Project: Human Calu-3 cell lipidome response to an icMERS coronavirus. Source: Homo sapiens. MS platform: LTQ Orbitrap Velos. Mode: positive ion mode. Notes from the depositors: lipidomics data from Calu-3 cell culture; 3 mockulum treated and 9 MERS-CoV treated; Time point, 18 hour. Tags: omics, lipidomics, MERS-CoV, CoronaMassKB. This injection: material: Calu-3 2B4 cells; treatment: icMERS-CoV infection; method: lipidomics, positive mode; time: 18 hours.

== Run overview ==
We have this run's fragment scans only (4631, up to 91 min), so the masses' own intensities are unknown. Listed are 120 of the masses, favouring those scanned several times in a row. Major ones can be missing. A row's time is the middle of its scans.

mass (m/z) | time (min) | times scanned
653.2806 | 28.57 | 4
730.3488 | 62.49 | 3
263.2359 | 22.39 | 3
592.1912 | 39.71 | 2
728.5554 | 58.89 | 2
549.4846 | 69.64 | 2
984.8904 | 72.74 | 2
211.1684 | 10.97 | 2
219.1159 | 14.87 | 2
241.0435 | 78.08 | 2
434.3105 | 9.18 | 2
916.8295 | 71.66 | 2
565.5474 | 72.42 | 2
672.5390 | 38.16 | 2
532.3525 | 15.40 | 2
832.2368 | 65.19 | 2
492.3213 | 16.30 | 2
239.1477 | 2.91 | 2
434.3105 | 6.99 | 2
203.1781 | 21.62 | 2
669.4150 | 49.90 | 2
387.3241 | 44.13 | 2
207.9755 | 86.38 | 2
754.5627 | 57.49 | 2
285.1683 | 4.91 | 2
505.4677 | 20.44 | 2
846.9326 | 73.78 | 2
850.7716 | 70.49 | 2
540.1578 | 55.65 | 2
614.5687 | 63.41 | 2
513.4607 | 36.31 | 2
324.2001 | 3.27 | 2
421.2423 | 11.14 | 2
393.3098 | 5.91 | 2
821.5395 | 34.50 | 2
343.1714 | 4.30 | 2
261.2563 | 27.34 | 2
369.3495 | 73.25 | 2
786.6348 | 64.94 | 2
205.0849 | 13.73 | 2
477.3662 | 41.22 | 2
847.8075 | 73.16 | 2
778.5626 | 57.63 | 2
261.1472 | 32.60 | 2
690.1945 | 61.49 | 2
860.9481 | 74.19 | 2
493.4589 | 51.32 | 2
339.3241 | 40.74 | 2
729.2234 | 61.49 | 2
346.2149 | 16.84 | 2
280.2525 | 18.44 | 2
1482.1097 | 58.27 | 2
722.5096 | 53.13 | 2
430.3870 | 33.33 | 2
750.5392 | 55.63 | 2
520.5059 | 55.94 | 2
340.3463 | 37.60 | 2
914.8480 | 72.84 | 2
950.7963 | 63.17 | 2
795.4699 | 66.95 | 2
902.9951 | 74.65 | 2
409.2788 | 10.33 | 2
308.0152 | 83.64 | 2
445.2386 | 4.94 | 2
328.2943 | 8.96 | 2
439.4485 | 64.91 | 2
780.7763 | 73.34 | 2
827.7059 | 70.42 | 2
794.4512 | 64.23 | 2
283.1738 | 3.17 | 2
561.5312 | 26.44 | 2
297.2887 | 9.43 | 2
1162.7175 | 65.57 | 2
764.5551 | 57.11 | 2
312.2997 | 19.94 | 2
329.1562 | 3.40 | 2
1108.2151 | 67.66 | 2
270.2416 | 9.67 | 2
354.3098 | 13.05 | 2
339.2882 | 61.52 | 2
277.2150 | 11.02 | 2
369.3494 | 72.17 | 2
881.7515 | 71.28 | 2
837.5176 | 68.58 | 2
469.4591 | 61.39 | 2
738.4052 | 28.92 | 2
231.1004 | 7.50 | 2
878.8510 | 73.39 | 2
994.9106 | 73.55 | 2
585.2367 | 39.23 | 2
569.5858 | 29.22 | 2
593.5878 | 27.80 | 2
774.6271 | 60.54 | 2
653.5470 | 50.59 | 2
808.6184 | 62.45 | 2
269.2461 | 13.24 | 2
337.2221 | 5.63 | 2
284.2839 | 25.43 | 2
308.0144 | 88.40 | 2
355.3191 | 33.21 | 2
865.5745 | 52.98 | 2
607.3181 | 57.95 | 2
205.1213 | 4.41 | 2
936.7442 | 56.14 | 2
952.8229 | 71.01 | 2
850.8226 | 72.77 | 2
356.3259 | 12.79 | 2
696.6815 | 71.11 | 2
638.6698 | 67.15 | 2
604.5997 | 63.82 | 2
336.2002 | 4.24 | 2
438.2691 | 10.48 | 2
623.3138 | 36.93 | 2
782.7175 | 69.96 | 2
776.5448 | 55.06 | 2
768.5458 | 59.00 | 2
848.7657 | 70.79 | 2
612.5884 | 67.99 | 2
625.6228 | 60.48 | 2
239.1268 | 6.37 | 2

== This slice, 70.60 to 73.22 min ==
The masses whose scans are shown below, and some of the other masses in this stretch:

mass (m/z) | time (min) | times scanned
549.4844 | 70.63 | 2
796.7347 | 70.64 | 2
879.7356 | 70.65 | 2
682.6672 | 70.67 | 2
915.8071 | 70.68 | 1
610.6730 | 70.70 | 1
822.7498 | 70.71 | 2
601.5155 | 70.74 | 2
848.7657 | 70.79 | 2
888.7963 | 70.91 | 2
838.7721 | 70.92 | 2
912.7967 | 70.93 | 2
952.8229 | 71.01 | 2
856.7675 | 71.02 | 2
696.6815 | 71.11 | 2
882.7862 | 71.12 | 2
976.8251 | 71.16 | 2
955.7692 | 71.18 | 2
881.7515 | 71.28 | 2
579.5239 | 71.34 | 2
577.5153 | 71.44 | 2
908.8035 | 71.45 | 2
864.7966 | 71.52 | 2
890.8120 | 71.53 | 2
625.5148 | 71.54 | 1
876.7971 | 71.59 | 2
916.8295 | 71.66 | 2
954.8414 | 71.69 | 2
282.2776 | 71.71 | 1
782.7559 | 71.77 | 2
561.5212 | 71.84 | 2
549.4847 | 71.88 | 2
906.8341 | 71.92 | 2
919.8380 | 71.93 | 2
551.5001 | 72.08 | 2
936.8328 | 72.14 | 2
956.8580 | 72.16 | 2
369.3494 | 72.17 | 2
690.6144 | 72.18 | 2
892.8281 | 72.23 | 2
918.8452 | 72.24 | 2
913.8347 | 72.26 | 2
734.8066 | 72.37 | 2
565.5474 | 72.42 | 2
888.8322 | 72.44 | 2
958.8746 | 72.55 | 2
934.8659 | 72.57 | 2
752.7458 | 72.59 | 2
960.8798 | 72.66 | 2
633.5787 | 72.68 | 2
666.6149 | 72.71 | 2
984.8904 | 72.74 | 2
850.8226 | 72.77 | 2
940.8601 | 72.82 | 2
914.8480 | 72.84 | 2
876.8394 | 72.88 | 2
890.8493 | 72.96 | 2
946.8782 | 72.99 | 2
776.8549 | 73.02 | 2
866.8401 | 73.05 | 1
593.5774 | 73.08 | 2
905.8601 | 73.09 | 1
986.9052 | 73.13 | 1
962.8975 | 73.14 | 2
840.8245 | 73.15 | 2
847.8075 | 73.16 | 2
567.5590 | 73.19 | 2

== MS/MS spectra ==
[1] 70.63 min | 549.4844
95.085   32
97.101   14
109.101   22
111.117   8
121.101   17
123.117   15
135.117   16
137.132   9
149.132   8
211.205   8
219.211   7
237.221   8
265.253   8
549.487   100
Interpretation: Composition C35H65O4+; not identified further. (p = 0.99). Likely class: Glycerolipids.
Annotated peaks: 95.085 C7H11+; 97.101 C7H13+; 109.101 C8H13+; 111.117 C8H15+; 121.101 C9H13+; 123.117 C9H15+; 135.117 C10H15+; 137.132 C10H17+; 149.132 C11H17+; 211.205 C14H27O+; 219.211 C16H27+; 237.221 C16H29O+; 265.253 C18H33O+; 549.487 precursor

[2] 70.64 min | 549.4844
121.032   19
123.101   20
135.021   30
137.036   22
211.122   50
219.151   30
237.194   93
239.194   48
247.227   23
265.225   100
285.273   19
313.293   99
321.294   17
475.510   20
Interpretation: Composition C35H65O4+; not identified further. This scan alone may not settle the call. Much of the strong signal is not assigned to this ion.

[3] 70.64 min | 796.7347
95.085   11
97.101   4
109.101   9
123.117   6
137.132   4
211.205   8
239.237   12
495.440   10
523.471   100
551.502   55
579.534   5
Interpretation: Lipid: TG 46:0 (C49H94O6, [M+NH4]+). Only the total of carbons and double bonds is known.
Annotated peaks: 95.085 C7H11+; 97.101 C7H13+; 109.101 C8H13+; 123.117 C9H15+; 211.205 C14H27O+; 239.237 C16H31O+; 495.440 C31H59O4+; 523.471 C33H63O4+; 551.502 C35H67O4+; 579.534 C37H71O4+

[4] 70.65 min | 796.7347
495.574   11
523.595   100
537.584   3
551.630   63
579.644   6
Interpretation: Tentative composition C49H98NO6+. Much of the strong signal is not assigned to this ion.

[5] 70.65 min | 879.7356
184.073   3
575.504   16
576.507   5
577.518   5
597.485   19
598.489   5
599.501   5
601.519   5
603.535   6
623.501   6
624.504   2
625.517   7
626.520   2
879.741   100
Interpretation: C55H100NaO6+; most likely C55H100O6 as [M+Na]+. No structure assigned. (p = 0.97). Likely class: Glycerolipids.
Annotated peaks: 575.504 C37H67O4+; 577.518 C37H69O4+; 601.519 C39H69O4+; 603.535 C39H71O4+; 623.501 C39H68NaO4+; 879.741 precursor

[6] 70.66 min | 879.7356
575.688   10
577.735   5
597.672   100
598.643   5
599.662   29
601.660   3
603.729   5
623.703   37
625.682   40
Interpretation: Composition C55H100NaO6+; not identified further. This scan alone may not settle the call.

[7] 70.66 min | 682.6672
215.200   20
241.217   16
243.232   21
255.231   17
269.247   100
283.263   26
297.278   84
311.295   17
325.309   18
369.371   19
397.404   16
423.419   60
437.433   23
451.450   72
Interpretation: Composition C43H88NO4+; not identified further. (p = 0.98).
Annotated peaks: 215.200 C13H27O2+; 241.217 C15H29O2+; 243.232 C15H31O2+; 255.231 C16H31O2+; 269.247 C17H33O2+; 283.263 C18H35O2+; 297.278 C19H37O2+; 311.295 C20H39O2+; 325.309 C21H41O2+; 369.371 C24H49O2+; 397.404 C26H53O2+; 423.419 C28H55O2+; 437.433 C29H57O2+; 451.450 C30H59O2+

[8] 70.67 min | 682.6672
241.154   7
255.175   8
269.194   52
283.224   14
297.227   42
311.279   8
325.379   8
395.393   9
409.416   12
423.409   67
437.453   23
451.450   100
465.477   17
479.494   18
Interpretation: Tentative composition C43H88NO4+.

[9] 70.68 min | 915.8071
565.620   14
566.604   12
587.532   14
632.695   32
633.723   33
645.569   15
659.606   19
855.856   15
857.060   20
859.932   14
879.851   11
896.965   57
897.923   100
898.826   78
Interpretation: Tentative composition C57H107N2O6+. This ion alone may not settle the call.

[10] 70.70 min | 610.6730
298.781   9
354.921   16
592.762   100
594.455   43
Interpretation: Likely inorganic or metal-containing ion. (p = 0.65)

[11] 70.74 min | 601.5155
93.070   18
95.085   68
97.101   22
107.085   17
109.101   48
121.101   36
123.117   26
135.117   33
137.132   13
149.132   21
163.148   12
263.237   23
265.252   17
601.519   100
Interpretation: C39H69O4+; most likely C39H70O5 as [M+H-H2O]+. No structure assigned. (p = 0.85).
Annotated peaks: 93.070 C7H9+; 95.085 C7H11+; 97.101 C7H13+; 107.085 C8H11+; 109.101 C8H13+; 121.101 C9H13+; 123.117 C9H15+; 135.117 C10H15+; 137.132 C10H17+; 149.132 C11H17+; 163.148 C12H19+; 263.237 C18H31O+; 265.252 C18H33O+; 601.519 precursor

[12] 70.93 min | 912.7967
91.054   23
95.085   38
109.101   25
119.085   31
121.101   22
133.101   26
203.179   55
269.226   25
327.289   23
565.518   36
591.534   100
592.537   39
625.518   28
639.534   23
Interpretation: Level 3: TG 55:5 | C58H102O6 | [M+NH4]+.
Annotated peaks: 91.054 C7H7+; 95.085 C7H11+; 109.101 C8H13+; 119.085 C9H11+; 121.101 C9H13+; 133.101 C10H13+; 203.179 C15H23+; 269.226 C20H29+; 327.289 C20H39O3+; 565.518 C36H69O4+; 591.534 C38H71O4+; 625.518 C41H69O4+; 639.534 C42H71O4+

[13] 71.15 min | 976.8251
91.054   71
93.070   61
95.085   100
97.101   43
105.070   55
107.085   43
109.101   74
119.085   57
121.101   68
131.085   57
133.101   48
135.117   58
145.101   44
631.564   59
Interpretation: Tentative composition C63H110NO6+.
Annotated peaks: 91.054 C7H7+; 93.070 C7H9+; 95.085 C7H11+; 97.101 C7H13+; 105.070 C8H9+; 107.085 C8H11+; 109.101 C8H13+; 119.085 C9H11+; 121.101 C9H13+; 131.085 C10H11+; 133.101 C10H13+; 135.117 C10H15+; 145.101 C11H13+; 631.564 C41H75O4+

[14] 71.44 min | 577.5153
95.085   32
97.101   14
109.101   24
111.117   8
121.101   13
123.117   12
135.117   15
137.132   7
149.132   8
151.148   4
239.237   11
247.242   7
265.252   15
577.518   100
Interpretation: Composition C37H69O4+; not identified further. (p = 1.00). Likely class: Glycerolipids.
Annotated peaks: 95.085 C7H11+; 97.101 C7H13+; 109.101 C8H13+; 111.117 C8H15+; 121.101 C9H13+; 123.117 C9H15+; 135.117 C10H15+; 137.132 C10H17+; 149.132 C11H17+; 151.148 C11H19+; 239.237 C16H31O+; 247.242 C18H31+; 265.252 C18H33O+; 577.518 precursor

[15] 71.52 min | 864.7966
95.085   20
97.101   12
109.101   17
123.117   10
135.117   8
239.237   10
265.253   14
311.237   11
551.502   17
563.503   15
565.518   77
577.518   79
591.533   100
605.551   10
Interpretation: triacylglycerol; TG 51:1; C54H102O6; [M+NH4]+.
Annotated peaks: 95.085 C7H11+; 97.101 C7H13+; 109.101 C8H13+; 123.117 C9H15+; 135.117 C10H15+; 239.237 C16H31O+; 265.253 C18H33O+; 311.237 C22H31O+; 551.502 C35H67O4+; 563.503 C36H67O4+; 565.518 C36H69O4+; 577.518 C37H69O4+; 591.533 C38H71O4+; 605.551 C39H73O4+

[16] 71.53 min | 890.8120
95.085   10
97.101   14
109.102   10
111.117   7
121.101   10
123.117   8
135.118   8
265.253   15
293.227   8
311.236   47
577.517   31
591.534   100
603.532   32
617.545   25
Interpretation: Level 3: TG 53:2 | C56H104O6 | [M+NH4]+.
Annotated peaks: 95.085 C7H11+; 97.101 C7H13+; 109.102 C8H13+; 111.117 C8H15+; 121.101 C9H13+; 123.117 C9H15+; 265.253 C18H33O+; 293.227 C22H29+; 311.236 C22H31O+; 577.517 C37H69O4+; 591.534 C38H71O4+; 603.532 C39H71O4+

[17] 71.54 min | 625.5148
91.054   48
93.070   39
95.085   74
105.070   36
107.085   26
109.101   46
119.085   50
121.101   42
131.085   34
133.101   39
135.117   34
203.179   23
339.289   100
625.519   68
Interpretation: C41H69O4+; most likely C41H70O5 as [M+H-H2O]+. No structure assigned. (p = 0.98). Likely class: Glycerolipids.
Annotated peaks: 91.054 C7H7+; 93.070 C7H9+; 95.085 C7H11+; 105.070 C8H9+; 107.085 C8H11+; 109.101 C8H13+; 119.085 C9H11+; 121.101 C9H13+; 131.085 C10H11+; 133.101 C10H13+; 135.117 C10H15+; 203.179 C15H23+; 339.289 C21H39O3+; 625.519 precursor

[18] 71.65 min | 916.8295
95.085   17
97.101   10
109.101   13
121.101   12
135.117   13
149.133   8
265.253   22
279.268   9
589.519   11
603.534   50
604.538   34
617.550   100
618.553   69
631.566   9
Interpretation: [M+NH4]+ of TG 55:3, C58H106O6 (rule-based lipid annotation).
Annotated peaks: 95.085 C7H11+; 97.101 C7H13+; 109.101 C8H13+; 121.101 C9H13+; 135.117 C10H15+; 149.133 C11H17+; 265.253 C18H33O+; 279.268 C19H35O+; 589.519 C38H69O4+; 603.534 C39H71O4+; 617.550 C40H73O4+; 631.566 C41H75O4+

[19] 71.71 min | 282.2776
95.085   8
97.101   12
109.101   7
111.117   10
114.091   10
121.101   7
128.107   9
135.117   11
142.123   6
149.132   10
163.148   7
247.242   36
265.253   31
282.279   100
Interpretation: [M+H]+ of FA 18:1 amide, C18H35NO; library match, given at the level the spectrum supports. The chain is known only by its carbons and double bonds. (fatty acid amide).
Annotated peaks: 95.085 C7H11+; 97.101 C7H13+; 109.101 C8H13+; 111.117 C8H15+; 114.091 C6H12NO+; 121.101 C9H13+; 128.107 C7H14NO+; 135.117 C10H15+; 142.123 C8H16NO+; 149.132 C11H17+; 247.242 C18H31+ (H2O + NH3 lost); 265.253 C18H33O+ (NH3 lost); 282.279 precursor

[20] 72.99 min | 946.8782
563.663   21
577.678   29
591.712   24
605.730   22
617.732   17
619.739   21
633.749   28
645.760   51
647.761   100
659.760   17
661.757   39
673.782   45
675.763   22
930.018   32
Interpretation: Tentative composition C60H116NO6+. This scan alone may not settle the call.

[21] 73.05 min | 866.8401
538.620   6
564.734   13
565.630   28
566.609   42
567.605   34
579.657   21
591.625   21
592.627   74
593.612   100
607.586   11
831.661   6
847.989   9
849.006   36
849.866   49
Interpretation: Tentative composition C55H110NO5+. The selected precursor is its M+2 isotope peak.

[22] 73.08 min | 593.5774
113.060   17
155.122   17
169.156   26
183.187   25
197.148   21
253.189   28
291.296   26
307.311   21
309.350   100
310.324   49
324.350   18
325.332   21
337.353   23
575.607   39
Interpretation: Fragments with one fitting formula: 113.060 C6H9O2+.

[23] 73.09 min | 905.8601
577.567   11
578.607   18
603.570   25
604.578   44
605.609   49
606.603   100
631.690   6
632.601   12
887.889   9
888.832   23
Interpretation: Tentative composition C57H113N2O5+.

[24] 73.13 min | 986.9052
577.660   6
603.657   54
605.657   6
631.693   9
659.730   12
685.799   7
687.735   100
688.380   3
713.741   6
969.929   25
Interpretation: Tentative composition C63H120NO6+.
Annotated peaks: 605.657 C42H85O+; 687.735 C48H95O+

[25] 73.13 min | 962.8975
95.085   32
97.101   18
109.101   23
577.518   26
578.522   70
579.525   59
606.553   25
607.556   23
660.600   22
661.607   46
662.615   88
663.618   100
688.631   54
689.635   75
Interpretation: Tentative composition C61H118NO6+. The selected precursor is its M+2 isotope peak.

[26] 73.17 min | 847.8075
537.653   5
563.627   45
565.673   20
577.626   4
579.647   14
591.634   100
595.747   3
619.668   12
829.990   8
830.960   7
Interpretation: Tentative composition C55H107O5+. This scan alone may not settle the call.

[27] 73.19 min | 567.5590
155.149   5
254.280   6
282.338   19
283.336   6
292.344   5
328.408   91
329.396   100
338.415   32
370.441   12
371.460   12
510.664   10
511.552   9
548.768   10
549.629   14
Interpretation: Tentative composition C39H71N2+. This scan alone may not settle the call.

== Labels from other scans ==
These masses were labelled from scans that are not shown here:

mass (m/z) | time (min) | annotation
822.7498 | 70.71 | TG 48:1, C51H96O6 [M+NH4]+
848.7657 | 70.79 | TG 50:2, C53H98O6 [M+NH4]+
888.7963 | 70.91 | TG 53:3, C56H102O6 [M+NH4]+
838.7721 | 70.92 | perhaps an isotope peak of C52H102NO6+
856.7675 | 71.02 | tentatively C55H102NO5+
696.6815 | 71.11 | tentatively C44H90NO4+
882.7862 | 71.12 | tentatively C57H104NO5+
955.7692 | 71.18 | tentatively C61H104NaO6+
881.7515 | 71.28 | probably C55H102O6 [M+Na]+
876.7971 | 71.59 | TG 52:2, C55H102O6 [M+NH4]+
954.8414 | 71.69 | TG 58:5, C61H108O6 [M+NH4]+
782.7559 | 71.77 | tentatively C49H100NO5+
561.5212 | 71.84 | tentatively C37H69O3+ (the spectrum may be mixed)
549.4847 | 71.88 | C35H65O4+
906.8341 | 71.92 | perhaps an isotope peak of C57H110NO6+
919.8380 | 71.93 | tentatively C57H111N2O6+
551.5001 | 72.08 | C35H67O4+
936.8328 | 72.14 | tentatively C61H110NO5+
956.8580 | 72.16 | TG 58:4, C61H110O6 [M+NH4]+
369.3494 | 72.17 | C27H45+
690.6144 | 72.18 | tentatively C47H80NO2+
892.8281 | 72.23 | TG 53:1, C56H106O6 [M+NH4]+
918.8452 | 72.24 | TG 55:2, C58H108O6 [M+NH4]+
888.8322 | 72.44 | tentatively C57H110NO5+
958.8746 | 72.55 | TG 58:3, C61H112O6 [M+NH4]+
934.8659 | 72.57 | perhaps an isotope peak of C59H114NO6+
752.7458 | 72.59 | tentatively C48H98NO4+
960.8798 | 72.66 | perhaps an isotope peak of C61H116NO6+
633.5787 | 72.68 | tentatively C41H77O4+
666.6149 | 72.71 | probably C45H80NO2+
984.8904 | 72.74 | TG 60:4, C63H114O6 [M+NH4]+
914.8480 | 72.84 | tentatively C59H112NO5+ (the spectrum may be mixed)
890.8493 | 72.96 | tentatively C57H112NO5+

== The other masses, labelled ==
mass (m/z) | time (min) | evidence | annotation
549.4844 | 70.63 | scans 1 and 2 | C35H65O4+
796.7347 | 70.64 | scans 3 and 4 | TG 46:0, C49H94O6 [M+NH4]+
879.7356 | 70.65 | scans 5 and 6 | probably C55H100O6 [M+Na]+
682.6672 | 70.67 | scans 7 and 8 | C43H88NO4+
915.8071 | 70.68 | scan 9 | tentatively C57H107N2O6+
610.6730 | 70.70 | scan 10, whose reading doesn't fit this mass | not assigned
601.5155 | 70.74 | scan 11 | probably C39H70O5 [M+H-H2O]+
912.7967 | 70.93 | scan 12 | TG 55:5, C58H102O6 [M+NH4]+
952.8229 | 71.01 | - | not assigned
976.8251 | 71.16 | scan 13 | tentatively C63H110NO6+
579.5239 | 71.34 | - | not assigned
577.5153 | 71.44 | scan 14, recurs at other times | C37H69O4+ (perhaps background, or a peak's tail)
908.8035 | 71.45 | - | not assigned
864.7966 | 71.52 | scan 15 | TG 51:1, C54H102O6 [M+NH4]+
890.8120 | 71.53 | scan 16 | TG 53:2, C56H104O6 [M+NH4]+
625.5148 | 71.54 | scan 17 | probably C41H70O5 [M+H-H2O]+
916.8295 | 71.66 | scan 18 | TG 55:3, C58H106O6 [M+NH4]+
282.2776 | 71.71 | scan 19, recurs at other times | putatively FA 18:1 amide, C18H35NO [M+H]+, usually a lab contaminant (perhaps background, or a peak's tail)
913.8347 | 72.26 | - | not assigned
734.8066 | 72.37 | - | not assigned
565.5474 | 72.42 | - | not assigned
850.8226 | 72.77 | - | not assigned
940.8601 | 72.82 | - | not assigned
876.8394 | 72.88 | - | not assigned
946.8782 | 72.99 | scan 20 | tentatively C60H116NO6+
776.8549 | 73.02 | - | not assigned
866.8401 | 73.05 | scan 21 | perhaps an isotope peak of C55H110NO5+
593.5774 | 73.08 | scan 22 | not assigned
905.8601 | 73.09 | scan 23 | tentatively C57H113N2O5+
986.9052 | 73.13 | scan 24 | tentatively C63H120NO6+
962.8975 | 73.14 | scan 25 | perhaps an isotope peak of C61H118NO6+
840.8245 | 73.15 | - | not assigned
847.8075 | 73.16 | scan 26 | tentatively C55H107O5+
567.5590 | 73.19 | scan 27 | tentatively C39H71N2+